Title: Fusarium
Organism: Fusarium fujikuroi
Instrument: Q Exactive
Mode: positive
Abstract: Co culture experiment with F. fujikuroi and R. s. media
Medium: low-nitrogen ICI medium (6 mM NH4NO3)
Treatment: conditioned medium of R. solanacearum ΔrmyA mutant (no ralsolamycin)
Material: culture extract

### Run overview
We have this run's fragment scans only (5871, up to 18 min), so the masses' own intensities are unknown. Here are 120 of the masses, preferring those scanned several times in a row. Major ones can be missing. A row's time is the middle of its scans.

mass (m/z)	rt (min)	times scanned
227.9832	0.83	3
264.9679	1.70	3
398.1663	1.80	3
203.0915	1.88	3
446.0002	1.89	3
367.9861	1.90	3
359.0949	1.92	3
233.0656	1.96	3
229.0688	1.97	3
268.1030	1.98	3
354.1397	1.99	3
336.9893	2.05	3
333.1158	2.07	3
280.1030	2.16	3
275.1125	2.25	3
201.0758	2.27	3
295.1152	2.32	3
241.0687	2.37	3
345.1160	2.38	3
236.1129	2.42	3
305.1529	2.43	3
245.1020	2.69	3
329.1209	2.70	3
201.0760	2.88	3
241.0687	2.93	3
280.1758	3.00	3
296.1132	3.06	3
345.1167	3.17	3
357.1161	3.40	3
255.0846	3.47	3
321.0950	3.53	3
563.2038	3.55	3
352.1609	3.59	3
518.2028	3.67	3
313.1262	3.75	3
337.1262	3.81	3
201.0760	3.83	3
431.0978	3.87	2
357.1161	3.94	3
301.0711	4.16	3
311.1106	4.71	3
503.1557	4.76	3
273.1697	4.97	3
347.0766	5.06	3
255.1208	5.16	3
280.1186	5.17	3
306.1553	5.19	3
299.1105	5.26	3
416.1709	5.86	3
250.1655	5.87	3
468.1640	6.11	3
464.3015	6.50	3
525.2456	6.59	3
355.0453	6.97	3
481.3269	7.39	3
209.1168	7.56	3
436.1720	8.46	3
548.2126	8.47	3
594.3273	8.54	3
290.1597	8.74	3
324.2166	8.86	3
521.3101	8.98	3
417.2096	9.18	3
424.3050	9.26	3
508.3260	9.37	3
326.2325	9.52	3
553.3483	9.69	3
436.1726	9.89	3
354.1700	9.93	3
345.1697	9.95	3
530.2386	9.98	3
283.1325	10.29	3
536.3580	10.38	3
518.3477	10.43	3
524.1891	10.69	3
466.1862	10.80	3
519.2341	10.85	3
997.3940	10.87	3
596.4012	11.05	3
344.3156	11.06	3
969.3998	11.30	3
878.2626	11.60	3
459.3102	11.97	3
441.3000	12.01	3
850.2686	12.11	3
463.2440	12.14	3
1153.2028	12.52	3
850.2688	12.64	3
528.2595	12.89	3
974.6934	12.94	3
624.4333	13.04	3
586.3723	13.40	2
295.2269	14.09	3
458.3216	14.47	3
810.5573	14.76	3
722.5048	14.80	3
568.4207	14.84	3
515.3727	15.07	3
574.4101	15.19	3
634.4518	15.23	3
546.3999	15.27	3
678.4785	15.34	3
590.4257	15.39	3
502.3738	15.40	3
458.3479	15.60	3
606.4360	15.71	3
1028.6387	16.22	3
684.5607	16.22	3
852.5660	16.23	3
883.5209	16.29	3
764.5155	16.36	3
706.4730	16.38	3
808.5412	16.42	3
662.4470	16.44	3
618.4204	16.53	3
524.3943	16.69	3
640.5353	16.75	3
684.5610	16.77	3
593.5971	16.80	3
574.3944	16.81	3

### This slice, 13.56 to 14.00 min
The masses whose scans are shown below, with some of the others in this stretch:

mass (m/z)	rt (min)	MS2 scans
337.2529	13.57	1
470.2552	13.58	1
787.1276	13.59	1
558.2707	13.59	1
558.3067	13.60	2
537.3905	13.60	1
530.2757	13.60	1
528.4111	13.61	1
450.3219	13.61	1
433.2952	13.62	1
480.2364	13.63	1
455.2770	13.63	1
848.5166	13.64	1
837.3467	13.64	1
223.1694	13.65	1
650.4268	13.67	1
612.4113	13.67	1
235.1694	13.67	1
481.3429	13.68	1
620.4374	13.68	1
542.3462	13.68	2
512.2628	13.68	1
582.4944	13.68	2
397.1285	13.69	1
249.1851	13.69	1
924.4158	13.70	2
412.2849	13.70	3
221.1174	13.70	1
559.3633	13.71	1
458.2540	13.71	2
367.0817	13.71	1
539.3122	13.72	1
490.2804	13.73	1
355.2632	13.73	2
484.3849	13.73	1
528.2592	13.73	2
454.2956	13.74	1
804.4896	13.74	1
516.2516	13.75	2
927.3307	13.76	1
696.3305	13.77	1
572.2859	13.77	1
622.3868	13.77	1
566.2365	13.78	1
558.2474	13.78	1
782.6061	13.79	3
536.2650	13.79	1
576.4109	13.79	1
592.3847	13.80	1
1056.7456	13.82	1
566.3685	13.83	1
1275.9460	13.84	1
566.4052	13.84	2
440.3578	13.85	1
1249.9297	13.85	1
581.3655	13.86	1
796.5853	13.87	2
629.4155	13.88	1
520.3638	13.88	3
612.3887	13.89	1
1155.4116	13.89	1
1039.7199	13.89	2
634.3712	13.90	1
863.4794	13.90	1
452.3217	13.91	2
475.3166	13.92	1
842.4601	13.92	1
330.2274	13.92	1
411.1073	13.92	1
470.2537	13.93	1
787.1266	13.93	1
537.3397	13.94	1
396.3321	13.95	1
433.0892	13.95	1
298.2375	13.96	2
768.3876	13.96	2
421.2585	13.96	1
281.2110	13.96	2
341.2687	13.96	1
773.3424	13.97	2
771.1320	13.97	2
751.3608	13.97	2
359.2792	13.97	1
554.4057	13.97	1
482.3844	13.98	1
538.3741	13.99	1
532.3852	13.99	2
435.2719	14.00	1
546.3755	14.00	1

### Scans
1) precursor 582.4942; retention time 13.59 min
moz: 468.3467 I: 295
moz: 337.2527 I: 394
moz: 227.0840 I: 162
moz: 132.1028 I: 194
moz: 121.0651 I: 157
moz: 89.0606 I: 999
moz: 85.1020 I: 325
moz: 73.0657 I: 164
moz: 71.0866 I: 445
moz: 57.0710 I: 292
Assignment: Tentatively CCCCCCCCCCCCCCCCCOCCOCCOCCOCCOCCOCCOCCO or a related isomer (C31H64O8, [M+NH4]+).
Annotated peaks:
57.0710: C4H9+
71.0866: C5H11+
73.0657: C4H9O+
85.1020: C6H13+
121.0651: C8H9O+
Structure candidates for C31H64O8 [M+NH4]+, most likely first:
CCCCCCCCCCCCCCCCCOCCOCCOCCOCCOCCOCCOCCO, p=0.10
CCCCCCCCCCCCCCCOCC(C)OCC(C)OCCOCCOCCOCCOCCO, p=0.05
something else, p=0.85

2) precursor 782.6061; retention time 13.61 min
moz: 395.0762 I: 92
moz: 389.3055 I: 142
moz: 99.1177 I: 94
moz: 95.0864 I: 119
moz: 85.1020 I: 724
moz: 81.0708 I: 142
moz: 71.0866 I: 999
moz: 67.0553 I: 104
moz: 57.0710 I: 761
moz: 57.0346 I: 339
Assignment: Ion formula probably C45H85NO7P+. Class: Glycerophospholipids.
Annotated peaks:
57.0346: C3H5O+
57.0710: C4H9+
67.0553: C5H7+
71.0866: C5H11+
81.0708: C6H9+
85.1020: C6H13+
95.0864: C7H11+
99.1177: C7H15+
389.3055: C25H41O3+

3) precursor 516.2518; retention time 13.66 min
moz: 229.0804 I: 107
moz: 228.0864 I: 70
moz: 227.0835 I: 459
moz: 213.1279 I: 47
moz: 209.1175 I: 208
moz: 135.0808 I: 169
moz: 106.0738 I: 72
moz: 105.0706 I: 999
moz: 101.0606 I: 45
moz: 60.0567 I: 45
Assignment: Ion formula probably C29H39ClNO5+.
Annotated peaks:
101.0606: C5H9O2+
105.0706: C8H9+
135.0808: C9H11O+
209.1175: C12H17O3+
213.1279: C15H17O+
227.0835: C12H16ClO2+

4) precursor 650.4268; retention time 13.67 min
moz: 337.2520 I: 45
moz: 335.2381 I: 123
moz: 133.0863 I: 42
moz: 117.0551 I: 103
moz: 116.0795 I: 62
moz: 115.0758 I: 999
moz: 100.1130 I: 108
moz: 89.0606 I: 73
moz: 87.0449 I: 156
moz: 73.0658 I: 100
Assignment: Tentative formulas, best first: C36H60NO9+, score 0.70. If C36H60NO9+: assigned ions: 335.2381 C24H31O+, 117.0551 C5H9O3+, 115.0758 C6H11O2+, 87.0449 C4H7O2+, 73.0658 C4H9O+.

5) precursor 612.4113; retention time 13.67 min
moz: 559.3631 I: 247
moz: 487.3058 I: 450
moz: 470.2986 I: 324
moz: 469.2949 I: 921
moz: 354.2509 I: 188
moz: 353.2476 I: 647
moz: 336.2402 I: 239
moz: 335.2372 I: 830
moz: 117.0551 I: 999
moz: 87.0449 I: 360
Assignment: Ion formula probably C33H58NO9+.

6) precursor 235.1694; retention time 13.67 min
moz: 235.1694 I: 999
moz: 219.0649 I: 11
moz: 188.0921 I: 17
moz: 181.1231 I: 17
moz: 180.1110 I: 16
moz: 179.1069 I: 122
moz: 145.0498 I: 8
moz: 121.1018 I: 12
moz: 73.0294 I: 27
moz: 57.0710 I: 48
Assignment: Likely formula C15H22O2 ([M+H]+, ion C15H23O2+).
Annotated peaks:
57.0710: C4H9+
73.0294: C3H5O2+
121.1018: C9H13+
179.1069: C11H15O2+ loss of C4H8
181.1231: C11H17O2+ loss of C4H6
235.1694: C15H23O2+ (precursor)
Structure candidates for C15H22O2 [M+H]+, most likely first:
3,5-Ditert-butyl-4-hydroxybenzaldehyde, CC(C)(C)c1cc(C=O)cc(C(C)(C)C)c1O, p=0.16
heptyl 2-methylbenzoate, CCCCCCCOC(=O)c1ccccc1C, p=0.04
something else, p=0.80

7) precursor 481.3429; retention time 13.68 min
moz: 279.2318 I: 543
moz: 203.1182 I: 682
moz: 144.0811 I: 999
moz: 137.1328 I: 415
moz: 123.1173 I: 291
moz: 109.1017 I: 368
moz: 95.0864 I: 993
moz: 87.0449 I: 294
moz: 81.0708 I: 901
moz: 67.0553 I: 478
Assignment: Tentative formulas, best first: C30H45N2O3+, score 0.50. Top candidate: [M+H]+ of C30H44N2O3. If C30H45N2O3+: fragments: 279.2318 C18H31O2+, 203.1182 C12H15N2O+, 144.0811 C10H10N+, 137.1328 C10H17+, 123.1173 C9H15+, 109.1017 C8H13+, 95.0864 C7H11+, 87.0449 C4H7O2+, 81.0708 C6H9+, 67.0553 C5H7+.

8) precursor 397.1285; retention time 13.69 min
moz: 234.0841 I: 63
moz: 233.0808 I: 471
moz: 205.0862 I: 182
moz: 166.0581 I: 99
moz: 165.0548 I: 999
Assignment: Likely formula C22H20O7 ([M+H]+, ion C22H21O7+).
Annotated peaks:
165.0548: C9H9O3+
205.0862: C12H13O3+
233.0808: C13H13O4+
Structure candidates for C22H20O7 [M+H]+, most likely first:
CC=CC1=CC2=CC(=O)C(C)(OC(=O)c3c(C)cc(O)cc3OC)C(=O)C2=CO1, p=0.10
something else, p=0.90

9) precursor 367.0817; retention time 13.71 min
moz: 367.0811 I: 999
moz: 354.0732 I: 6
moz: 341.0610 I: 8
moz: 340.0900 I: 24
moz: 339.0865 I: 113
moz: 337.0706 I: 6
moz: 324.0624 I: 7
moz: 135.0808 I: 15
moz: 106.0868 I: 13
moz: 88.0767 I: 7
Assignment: Ion formula probably C20H15O7+.
Annotated peaks:
337.0706: C19H13O6+ loss of CH2O
339.0865: C19H15O6+ loss of CO
367.0811: C20H15O7+ (precursor)

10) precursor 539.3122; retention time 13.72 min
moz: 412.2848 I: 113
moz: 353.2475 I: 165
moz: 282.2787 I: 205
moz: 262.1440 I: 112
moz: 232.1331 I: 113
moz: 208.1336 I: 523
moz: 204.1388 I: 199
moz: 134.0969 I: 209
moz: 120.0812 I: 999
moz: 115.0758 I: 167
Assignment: Small ions: 134.0969 C9H12N+, 120.0812 C8H10N+, 115.0758 C6H11O2+.

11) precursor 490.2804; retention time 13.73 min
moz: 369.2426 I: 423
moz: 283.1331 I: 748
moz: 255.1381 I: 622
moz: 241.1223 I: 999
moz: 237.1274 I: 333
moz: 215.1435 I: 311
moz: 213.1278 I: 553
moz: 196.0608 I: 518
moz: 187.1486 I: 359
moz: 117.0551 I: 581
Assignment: Tentative formulas, best first: C27H40NO7+, score 0.79. If C27H40NO7+: fragments: 369.2426 C24H33O3+, 283.1331 C18H19O3+, 255.1381 C17H19O2+, 241.1223 C16H17O2+, 237.1274 C17H17O+, 215.1435 C15H19O+, 213.1278 C15H17O+, 196.0608 C9H10NO4+, 187.1486 C14H19+, 117.0551 C5H9O3+.

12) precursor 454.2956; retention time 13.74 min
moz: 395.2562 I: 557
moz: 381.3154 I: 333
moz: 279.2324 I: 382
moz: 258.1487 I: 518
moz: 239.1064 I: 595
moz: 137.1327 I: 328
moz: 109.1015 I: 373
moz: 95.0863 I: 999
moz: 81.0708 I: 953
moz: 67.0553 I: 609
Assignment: Ion formula probably C28H40NO4+.
Annotated peaks:
67.0553: C5H7+
81.0708: C6H9+
95.0863: C7H11+
109.1015: C8H13+
137.1327: C10H17+
258.1487: C16H20NO2+
279.2324: C18H31O2+

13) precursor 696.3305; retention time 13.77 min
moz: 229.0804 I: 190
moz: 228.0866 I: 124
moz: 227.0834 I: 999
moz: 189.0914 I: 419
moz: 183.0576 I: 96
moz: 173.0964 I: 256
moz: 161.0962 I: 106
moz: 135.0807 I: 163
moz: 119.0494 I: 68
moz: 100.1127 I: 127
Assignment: Ion formula probably C39H51ClNO8+. This spectrum alone may not be enough to confirm it.
Annotated peaks:
119.0494: C8H7O+
135.0807: C9H11O+
161.0962: C11H13O+
173.0964: C12H13O+
183.0576: C10H12ClO+
189.0914: C12H13O2+
227.0834: C12H16ClO2+

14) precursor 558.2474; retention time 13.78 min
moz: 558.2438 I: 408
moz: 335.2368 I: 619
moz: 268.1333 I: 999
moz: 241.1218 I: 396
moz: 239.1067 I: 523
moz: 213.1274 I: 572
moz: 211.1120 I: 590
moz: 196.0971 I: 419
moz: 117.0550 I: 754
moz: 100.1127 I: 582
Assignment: Small ions: 117.0550 C5H9O3+, 100.1127 C6H14N+.

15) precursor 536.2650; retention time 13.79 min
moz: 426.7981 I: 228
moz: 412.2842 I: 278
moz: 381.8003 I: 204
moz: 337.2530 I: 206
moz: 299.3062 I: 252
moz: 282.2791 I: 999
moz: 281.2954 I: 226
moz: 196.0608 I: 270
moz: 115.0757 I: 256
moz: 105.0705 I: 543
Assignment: Ion formula probably C26H43NNaO7S+. This spectrum alone may not be enough to confirm it.
Annotated peaks:
105.0705: C8H9+
115.0757: C6H11O2+
196.0608: C9H10NO4+
282.2791: C18H36NO+
412.2842: C24H39NNaO3+

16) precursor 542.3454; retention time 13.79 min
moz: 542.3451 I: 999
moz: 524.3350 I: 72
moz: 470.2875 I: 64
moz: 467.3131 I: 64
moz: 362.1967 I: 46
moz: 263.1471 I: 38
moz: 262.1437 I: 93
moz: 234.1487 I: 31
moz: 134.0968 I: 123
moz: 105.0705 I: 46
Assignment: Ion formula probably C30H49NNaO6+.
Annotated peaks:
105.0705: C8H9+
134.0968: C9H12N+
234.1487: C14H20NO2+
262.1437: C15H20NO3+
467.3131: C28H44NaO4+ loss of C2H5NO2
470.2875: C26H41NNaO5+ loss of C4H8O
524.3350: C30H47NNaO5+ loss of H2O
542.3451: C30H49NNaO6+ (precursor)

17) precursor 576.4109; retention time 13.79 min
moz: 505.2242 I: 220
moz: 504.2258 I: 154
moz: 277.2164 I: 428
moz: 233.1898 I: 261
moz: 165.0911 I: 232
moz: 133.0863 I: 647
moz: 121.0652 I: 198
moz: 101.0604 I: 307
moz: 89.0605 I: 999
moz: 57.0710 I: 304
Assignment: Tentatively Anapoe-X-114, CC(C)(C)CC(C)(C)c1ccc(OCCOCCOCCOCCOCCOCCOCCOCCO)cc1 (C30H54O9, [M+NH4]+).
Annotated peaks:
57.0710: C4H9+
89.0605: C4H9O2+
101.0604: C5H9O2+
121.0652: C8H9O+
133.0863: C6H13O3+
165.0911: C10H13O2+
233.1898: C16H25O+
277.2164: C18H29O2+
Structure candidates for C30H54O9 [M+NH4]+, most likely first:
Anapoe-X-114, CC(C)(C)CC(C)(C)c1ccc(OCCOCCOCCOCCOCCOCCOCCOCCO)cc1, p=0.69
something else, p=0.31

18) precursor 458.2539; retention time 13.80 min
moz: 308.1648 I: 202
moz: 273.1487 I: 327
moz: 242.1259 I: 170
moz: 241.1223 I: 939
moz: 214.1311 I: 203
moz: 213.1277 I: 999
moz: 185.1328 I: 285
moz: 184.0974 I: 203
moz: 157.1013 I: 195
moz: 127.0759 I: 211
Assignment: Ion formula probably C26H36NO6+.
Annotated peaks:
127.0759: C7H11O2+
157.1013: C12H13+
184.0974: C9H14NO3+
185.1328: C14H17+
213.1277: C15H17O+
241.1223: C16H17O2+
273.1487: C17H21O3+
308.1648: C20H22NO2+

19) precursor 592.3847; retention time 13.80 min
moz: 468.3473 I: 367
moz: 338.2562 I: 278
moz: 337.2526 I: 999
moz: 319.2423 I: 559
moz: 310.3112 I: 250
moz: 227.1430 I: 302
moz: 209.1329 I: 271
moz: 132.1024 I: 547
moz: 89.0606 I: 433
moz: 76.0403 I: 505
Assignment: Ion formula probably C33H54NO8+.
Annotated peaks:
76.0403: C2H6NO2+
132.1024: C6H14NO2+
209.1329: C16H17+
227.1430: C16H19O+
310.3112: C20H40NO+
319.2423: C24H31+
337.2526: C24H33O+
468.3473: C30H46NO3+

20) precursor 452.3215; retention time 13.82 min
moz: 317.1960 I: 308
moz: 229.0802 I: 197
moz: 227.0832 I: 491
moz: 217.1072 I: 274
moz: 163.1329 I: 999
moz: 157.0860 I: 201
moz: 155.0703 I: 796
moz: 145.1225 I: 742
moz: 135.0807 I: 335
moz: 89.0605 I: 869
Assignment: Tentatively Bis[2-(2-butoxyethoxy)ethyl] hexandioate, CCCCOCCOCCOC(=O)CCCCC(=O)OCCOCCOCCCC (C22H42O8, [M+NH4]+).
Annotated peaks:
89.0605: C4H9O2+
135.0807: C9H11O+
145.1225: C8H17O2+
155.0703: C8H11O3+
157.0860: C8H13O3+
163.1329: C8H19O3+
217.1072: C10H17O5+
Structure candidates for C22H42O8 [M+NH4]+, most likely first:
Bis[2-(2-butoxyethoxy)ethyl] hexandioate, CCCCOCCOCCOC(=O)CCCCC(=O)OCCOCCOCCCC, p=0.68
bis[2-(2-butoxyethoxy)ethyl] 2-propylpropanedioate, CCCCOCCOCCOC(=O)C(CCC)C(=O)OCCOCCOCCCC, p=0.03
something else, p=0.29

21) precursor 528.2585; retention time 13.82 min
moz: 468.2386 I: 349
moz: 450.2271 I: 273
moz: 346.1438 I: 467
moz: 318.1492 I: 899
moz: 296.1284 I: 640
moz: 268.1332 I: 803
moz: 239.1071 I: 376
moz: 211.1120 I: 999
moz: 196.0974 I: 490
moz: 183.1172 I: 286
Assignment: Likely formula C29H37NO8 ([M+H]+, ion C29H38NO8+).
Annotated peaks:
183.1172: C14H15+
196.0974: C10H14NO3+
211.1120: C15H15O+
239.1071: C16H15O2+
268.1332: C17H18NO2+
296.1284: C18H18NO3+
318.1492: C21H20NO2+
346.1438: C19H22O6+•
468.2386: C27H34NO6+ loss of C2H4O2

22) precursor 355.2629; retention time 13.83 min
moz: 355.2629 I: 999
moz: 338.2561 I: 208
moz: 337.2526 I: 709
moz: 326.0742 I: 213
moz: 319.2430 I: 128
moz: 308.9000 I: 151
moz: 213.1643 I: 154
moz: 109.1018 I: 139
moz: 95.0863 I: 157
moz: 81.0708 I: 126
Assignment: [M+H-2H2O]+ of C24H38O4; probably 7alpha-hydroxy-3-oxo-5beta-cholan-24-oate, CC(CCC(=O)O)C1CCC2C3C(O)CC4CC(=O)CCC4(C)C3CCC12C or a near isomer.
Annotated peaks:
81.0708: C6H9+
95.0863: C7H11+
109.1018: C8H13+
213.1643: C16H21+
319.2430: C24H31+ loss of 2 H2O
337.2526: C24H33O+ loss of H2O
355.2629: C24H35O2+ (precursor)
Structure candidates for C24H38O4 [M+H-2H2O]+, most likely first:
7alpha-hydroxy-3-oxo-5beta-cholan-24-oate, CC(CCC(=O)O)C1CCC2C3C(O)CC4CC(=O)CCC4(C)C3CCC12C, p=0.40
12alpha-hydroxy-3-oxo-5beta-cholan-24-oate, CC(CCC(=O)O)C1CCC2C3CCC4CC(=O)CCC4(C)C3CC(O)C12C, p=0.16
3beta-Hydroxy-11-oxo-5beta-cholan-24-oic Acid, CC(CCC(=O)O)C1CCC2C3CCC4CC(O)CCC4(C)C3C(=O)CC12C, p=0.04
something else, p=0.40

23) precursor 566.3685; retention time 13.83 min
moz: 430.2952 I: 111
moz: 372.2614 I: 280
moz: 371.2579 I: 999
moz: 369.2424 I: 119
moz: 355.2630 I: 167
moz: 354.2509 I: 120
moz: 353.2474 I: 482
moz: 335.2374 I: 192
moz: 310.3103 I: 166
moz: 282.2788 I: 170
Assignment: Likely formula C31H48O8 ([M+NH4]+, ion C31H52NO8+).
Annotated peaks:
310.3103: C20H40NO+
355.2630: C24H35O2+
371.2579: C24H35O3+
430.2952: C26H40NO4+
Structure candidates for C31H48O8 [M+NH4]+, most likely first:
CC(CCC(=O)O)C1CCC2C3C(=O)CC4CC(OC(=O)CCCCCC(=O)O)CCC4(C)C3CC(O)C12C (in silico), p=0.16
CC(=O)OC1CC2CC(=O)CC(O)C2(C)C2CC(OC(C)=O)C3(C)C(C(C)CCC(=O)OC(C)C)CCC3C12, p=0.04
something else, p=0.80

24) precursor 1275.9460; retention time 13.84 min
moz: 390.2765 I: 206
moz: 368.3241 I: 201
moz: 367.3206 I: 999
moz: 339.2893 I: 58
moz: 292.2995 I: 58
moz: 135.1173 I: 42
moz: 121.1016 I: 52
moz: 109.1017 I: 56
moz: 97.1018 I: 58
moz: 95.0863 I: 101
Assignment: Small ions: 121.1016 C9H13+, 109.1017 C8H13+, 97.1018 C7H13+, 95.0863 C7H11+.

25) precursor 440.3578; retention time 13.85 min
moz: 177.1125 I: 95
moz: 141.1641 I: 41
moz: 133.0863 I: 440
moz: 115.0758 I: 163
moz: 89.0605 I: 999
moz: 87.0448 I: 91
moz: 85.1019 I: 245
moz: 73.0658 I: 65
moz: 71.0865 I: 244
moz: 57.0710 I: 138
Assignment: Tentatively CCCCCCCCCCOCCOCCOCCOCCOCCOCCO or a related isomer (C22H46O7, [M+NH4]+).
Annotated peaks:
57.0710: C4H9+
71.0865: C5H11+
73.0658: C4H9O+
85.1019: C6H13+
87.0448: C4H7O2+
89.0605: C4H9O2+
115.0758: C6H11O2+
133.0863: C6H13O3+
141.1641: C10H21+
177.1125: C8H17O4+

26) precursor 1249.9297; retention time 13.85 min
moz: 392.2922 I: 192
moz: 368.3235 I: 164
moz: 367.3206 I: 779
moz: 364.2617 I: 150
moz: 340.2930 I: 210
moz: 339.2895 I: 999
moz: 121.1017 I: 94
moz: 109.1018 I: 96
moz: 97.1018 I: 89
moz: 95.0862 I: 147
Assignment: Small ions: 121.1017 C9H13+, 109.1018 C8H13+, 97.1018 C7H13+, 95.0862 C7H11+.

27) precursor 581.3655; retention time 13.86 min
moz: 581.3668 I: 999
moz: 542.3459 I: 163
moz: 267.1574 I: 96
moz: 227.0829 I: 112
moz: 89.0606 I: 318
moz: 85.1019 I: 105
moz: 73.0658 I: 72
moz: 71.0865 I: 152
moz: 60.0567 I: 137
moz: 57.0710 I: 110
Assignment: Comes out with scan 17, and the two masses fit one molecule, C30H54O9, as [M+NH4]+ there and [M+Na]+ here. So this ion is probably C30H54NaO9+.
Annotated peaks:
57.0710: C4H9+
71.0865: C5H11+
73.0658: C4H9O+
85.1019: C6H13+
89.0606: C4H9O2+
267.1574: C13H24NaO4+
581.3668: C30H54NaO9+ (precursor)

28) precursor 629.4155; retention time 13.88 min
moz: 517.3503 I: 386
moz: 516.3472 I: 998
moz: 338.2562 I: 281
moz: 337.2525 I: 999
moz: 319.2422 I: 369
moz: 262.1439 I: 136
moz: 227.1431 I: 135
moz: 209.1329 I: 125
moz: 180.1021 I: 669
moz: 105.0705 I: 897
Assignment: Likely formula C36H53NO7 ([M+NH4]+, ion C36H57N2O7+).
Annotated peaks:
105.0705: C8H9+
180.1021: C10H14NO2+
209.1329: C16H17+
227.1431: C16H19O+
262.1439: C15H20NO3+
319.2422: C24H31+
337.2525: C24H33O+

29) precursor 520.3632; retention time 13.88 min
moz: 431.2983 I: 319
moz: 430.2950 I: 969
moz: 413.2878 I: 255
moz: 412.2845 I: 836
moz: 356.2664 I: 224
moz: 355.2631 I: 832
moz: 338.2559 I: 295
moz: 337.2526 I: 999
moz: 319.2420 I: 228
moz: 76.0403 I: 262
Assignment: Ion formula probably C30H50NO6+.
Annotated peaks:
76.0403: C2H6NO2+
355.2631: C24H35O2+
412.2845: C23H40O6+•
430.2950: C26H40NO4+ loss of C4H10O2

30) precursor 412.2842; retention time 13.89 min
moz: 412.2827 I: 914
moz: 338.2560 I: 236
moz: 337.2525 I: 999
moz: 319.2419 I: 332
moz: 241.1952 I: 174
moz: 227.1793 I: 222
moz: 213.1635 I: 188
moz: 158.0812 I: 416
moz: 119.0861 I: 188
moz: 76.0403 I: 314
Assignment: Mass differences fit C2H5NO2 to 337.2525. Tentative formulas, best first: C26H38NO3+, score 0.78. Top candidate: [M+H]+ of C26H37NO3. If C26H38NO3+: fragment formulas: 337.2525 C24H33O+, 319.2419 C24H31+, 241.1952 C18H25+, 227.1793 C17H23+, 158.0812 C7H12NO3+, 119.0861 C9H11+, 76.0403 C2H6NO2+.

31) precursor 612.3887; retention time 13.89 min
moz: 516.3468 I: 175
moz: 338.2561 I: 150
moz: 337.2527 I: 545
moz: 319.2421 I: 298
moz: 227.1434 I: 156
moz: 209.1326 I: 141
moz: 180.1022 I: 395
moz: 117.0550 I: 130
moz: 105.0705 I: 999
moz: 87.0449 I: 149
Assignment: Elutes with scan 28, and together they fit one molecule, C36H53NO7, as [M+NH4]+ there and [M+H]+ here. So this ion is probably C36H54NO7+.
Annotated peaks:
87.0449: C4H7O2+
105.0705: C8H9+
117.0550: C5H9O3+
180.1022: C10H14NO2+
209.1326: C16H17+
227.1434: C16H19O+
319.2421: C24H31+
337.2527: C24H33O+

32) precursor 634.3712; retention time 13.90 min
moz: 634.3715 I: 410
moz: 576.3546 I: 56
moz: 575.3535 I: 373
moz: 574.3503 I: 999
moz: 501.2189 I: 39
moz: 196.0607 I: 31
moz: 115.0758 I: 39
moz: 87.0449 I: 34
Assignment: Appears at about the same time as scan 28, and together they fit one molecule, C36H53NO7, as [M+NH4]+ there and [M+Na]+ here. That would make the ion C36H53NNaO7+.
Annotated peaks:
574.3503: C34H49NNaO5+ loss of C2H4O2
634.3715: C36H53NNaO7+ (precursor)

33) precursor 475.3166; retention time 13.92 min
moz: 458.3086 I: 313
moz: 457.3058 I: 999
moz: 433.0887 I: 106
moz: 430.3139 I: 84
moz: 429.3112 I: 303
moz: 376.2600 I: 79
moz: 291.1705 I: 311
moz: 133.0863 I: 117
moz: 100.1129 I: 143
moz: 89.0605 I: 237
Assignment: Small ions: 133.0863 C6H13O3+, 100.1129 C6H14N+, 89.0605 C4H9O2+.

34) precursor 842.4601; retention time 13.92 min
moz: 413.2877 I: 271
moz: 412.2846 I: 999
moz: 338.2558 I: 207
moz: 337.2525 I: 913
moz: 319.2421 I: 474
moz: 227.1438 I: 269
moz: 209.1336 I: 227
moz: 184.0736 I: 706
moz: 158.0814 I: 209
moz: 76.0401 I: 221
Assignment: Small ions: 76.0401 C2H6NO2+.

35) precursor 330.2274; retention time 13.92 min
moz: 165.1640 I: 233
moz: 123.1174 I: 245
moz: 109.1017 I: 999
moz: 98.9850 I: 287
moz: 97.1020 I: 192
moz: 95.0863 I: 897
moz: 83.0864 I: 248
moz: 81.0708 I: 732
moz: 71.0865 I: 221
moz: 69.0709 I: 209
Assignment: Likely formula C17H28O5 ([M+NH4]+, ion C17H32NO5+).
Annotated peaks:
69.0709: C5H9+
71.0865: C5H11+
81.0708: C6H9+
83.0864: C6H11+
95.0863: C7H11+
97.1020: C7H13+
109.1017: C8H13+
123.1174: C9H15+
165.1640: C12H21+

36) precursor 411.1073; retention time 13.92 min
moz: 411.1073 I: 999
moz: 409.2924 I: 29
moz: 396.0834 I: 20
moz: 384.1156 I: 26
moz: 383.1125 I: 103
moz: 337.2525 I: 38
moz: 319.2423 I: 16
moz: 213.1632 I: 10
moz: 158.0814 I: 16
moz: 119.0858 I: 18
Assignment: Ion formula probably C22H19O8+. This ion alone may not settle the call.

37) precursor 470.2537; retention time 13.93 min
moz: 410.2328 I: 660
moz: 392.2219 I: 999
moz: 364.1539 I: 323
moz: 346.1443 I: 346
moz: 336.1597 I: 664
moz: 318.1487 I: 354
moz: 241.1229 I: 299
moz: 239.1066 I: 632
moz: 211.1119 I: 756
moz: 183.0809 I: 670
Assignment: Likely formula C27H35NO6 ([M+H]+, ion C27H36NO6+).
Annotated peaks:
183.0809: C13H11O+
211.1119: C15H15O+
239.1066: C16H15O2+
241.1229: C16H17O2+
318.1487: C18H22O5+•
336.1597: C21H22NO3+
392.2219: C25H30NO3+ loss of C2H6O3
410.2328: C25H32NO4+ loss of C2H4O2

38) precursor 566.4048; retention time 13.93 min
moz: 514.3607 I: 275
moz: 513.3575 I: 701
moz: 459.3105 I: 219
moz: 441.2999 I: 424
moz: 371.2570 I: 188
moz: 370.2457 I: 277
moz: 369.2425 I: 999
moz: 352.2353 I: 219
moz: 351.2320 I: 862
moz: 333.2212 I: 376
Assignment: Ion formula probably C32H56NO7+. This ion alone may not settle the call. Some main peaks are unassigned, so the spectrum may be mixed.

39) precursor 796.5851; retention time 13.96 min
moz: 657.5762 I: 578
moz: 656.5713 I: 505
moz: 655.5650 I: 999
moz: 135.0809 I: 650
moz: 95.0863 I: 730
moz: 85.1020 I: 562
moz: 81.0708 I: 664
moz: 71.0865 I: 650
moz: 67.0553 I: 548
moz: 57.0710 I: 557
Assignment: Ion formula C45H83NO8P+; adduct and structure open.
Annotated peaks:
57.0710: C4H9+
67.0553: C5H7+
71.0865: C5H11+
81.0708: C6H9+
85.1020: C6H13+
95.0863: C7H11+
135.0809: C9H11O+

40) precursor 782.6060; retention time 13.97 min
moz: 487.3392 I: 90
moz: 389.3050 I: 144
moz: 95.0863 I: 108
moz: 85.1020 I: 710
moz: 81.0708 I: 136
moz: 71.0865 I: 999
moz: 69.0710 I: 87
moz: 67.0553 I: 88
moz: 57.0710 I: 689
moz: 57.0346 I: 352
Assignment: Ion formula probably C45H85NO7P+. Class: Glycerophospholipids.
Annotated peaks:
57.0346: C3H5O+
57.0710: C4H9+
67.0553: C5H7+
69.0710: C5H9+
71.0865: C5H11+
81.0708: C6H9+
85.1020: C6H13+
95.0863: C7H11+
389.3050: C25H41O3+

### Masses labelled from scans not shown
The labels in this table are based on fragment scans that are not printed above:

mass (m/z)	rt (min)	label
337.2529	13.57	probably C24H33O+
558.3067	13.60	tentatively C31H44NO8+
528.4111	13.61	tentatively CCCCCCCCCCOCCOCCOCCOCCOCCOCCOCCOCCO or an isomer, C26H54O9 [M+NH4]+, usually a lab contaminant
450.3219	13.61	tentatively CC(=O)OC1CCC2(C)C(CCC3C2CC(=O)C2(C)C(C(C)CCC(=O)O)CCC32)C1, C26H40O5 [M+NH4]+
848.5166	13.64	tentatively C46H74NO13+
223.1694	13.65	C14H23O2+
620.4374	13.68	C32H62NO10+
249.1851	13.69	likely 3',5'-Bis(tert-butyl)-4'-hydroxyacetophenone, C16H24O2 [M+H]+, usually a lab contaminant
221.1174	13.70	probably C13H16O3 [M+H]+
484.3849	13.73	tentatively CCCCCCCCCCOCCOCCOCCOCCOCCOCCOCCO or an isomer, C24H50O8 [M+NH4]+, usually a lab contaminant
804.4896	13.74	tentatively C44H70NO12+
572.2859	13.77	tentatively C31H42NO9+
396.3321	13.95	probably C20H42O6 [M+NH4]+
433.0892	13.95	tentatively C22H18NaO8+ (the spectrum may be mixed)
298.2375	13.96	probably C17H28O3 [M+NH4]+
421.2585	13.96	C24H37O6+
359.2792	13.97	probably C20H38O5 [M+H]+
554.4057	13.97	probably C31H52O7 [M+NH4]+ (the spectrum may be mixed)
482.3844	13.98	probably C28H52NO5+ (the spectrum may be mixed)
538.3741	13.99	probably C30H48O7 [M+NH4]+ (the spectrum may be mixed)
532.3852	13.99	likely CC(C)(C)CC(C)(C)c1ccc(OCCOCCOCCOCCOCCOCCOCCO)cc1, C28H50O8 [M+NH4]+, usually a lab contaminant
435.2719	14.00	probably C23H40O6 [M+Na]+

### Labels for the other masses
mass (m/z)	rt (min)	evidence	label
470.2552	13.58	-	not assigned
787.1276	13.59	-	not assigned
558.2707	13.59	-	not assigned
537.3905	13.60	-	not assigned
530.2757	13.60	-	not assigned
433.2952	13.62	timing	probably [M+H]+ of the molecule that gives 450.3219 (C26H40O5)
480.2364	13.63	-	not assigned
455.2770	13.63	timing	probably [M+Na]+ of the molecule that gives 450.3219 (C26H40O5)
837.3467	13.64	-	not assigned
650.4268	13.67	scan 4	not assigned
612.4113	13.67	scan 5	tentatively C33H58NO9+
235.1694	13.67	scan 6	probably C15H22O2 [M+H]+
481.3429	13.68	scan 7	not assigned
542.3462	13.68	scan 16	tentatively C30H49NNaO6+
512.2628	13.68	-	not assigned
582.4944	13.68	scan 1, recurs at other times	tentatively CCCCCCCCCCCCCCCCCOCCOCCOCCOCCOCCOCCOCCO or an isomer, C31H64O8 [M+NH4]+, usually a lab contaminant (perhaps background, or a peak's tail)
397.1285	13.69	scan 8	probably C22H20O7 [M+H]+
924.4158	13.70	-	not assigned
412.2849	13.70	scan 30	not assigned
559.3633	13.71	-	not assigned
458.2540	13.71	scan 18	tentatively C26H36NO6+
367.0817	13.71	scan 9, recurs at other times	tentatively C20H15O7+ (perhaps background, or a peak's tail)
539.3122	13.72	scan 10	not assigned
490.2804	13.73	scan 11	not assigned
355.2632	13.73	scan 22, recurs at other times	likely 7alpha-hydroxy-3-oxo-5beta-cholan-24-oate or an isomer, C24H38O4 [M+H-2H2O]+ (perhaps background, or a peak's tail)
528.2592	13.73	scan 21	probably C29H37NO8 [M+H]+
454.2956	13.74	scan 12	tentatively C28H40NO4+
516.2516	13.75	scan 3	tentatively C29H39ClNO5+
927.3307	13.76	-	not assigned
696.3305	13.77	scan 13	tentatively C39H51ClNO8+
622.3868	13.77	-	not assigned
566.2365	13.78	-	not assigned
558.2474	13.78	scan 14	not assigned
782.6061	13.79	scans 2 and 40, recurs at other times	tentatively C45H85NO7P+ (perhaps background, or a peak's tail)
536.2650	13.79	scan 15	tentatively C26H43NNaO7S+
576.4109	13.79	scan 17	tentatively Anapoe-X-114, C30H54O9 [M+NH4]+, usually a lab contaminant
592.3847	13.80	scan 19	tentatively C33H54NO8+
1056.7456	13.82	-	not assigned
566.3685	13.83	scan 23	probably C31H48O8 [M+NH4]+
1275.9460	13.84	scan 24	not assigned
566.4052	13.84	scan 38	tentatively C32H56NO7+ (the spectrum may be mixed)
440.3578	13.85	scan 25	tentatively CCCCCCCCCCOCCOCCOCCOCCOCCOCCO or an isomer, C22H46O7 [M+NH4]+, usually a lab contaminant
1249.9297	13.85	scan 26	not assigned
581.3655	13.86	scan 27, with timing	probably [M+Na]+ of the molecule that gives 576.4109 (tentatively Anapoe-X-114), usually a lab contaminant
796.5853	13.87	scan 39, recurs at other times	C45H83NO8P+ (perhaps background, or a peak's tail)
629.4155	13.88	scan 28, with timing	probably [M+NH4]+ of the molecule that gives 612.3887 (C36H53NO7)
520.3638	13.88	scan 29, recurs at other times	tentatively C30H50NO6+ (perhaps background, or a peak's tail)
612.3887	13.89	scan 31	probably C36H53NO7 [M+H]+
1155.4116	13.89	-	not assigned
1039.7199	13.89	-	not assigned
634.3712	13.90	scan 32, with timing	probably [M+Na]+ of the molecule that gives 612.3887 (C36H53NO7)
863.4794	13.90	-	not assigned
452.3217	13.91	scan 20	tentatively Bis[2-(2-butoxyethoxy)ethyl] hexandioate, C22H42O8 [M+NH4]+, usually a lab contaminant
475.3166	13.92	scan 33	not assigned
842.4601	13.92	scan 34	not assigned
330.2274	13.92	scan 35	probably C17H28O5 [M+NH4]+
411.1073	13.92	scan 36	tentatively C22H19O8+
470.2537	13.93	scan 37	probably C27H35NO6 [M+H]+
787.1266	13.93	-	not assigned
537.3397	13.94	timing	probably [M+Na]+ of the molecule that gives 532.3852 (C28H50O8), usually a lab contaminant
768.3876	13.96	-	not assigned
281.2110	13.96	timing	probably [M+H]+ of the molecule that gives 298.2375 (C17H28O3)
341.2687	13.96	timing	probably [M+H-H2O]+ of the molecule that gives 359.2792 (C20H38O5)
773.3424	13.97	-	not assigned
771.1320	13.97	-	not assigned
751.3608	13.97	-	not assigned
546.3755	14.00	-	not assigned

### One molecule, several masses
- At 13.61 min, 3 masses probably come from one molecule, tentatively CC(=O)OC1CCC2(C)C(CCC3C2CC(=O)C2(C)C(C(C)CCC(=O)O)CCC32)C1 (C26H40O5): 450.3219 [M+NH4]+, 433.2952 [M+H]+ and 455.2770 [M+Na]+.
- At 13.79 min, 2 masses probably come from one molecule, tentatively Anapoe-X-114 (C30H54O9), usually a lab contaminant: 576.4109 [M+NH4]+ and 581.3655 [M+Na]+.
- At 13.89 min, 3 masses probably come from one molecule, C36H53NO7: 612.3887 [M+H]+, 634.3712 [M+Na]+ and 629.4155 [M+NH4]+.
- At 13.96 min, 2 masses probably come from one molecule, C17H28O3: 298.2375 [M+NH4]+ and 281.2110 [M+H]+.
- At 13.97 min, 2 masses probably come from one molecule, C20H38O5: 359.2792 [M+H]+ and 341.2687 [M+H-H2O]+.
- At 13.99 min, 2 masses probably come from one molecule, likely CC(C)(C)CC(C)(C)c1ccc(OCCOCCOCCOCCOCCOCCOCCO)cc1 (C28H50O8), usually a lab contaminant: 532.3852 [M+NH4]+ and 537.3397 [M+Na]+.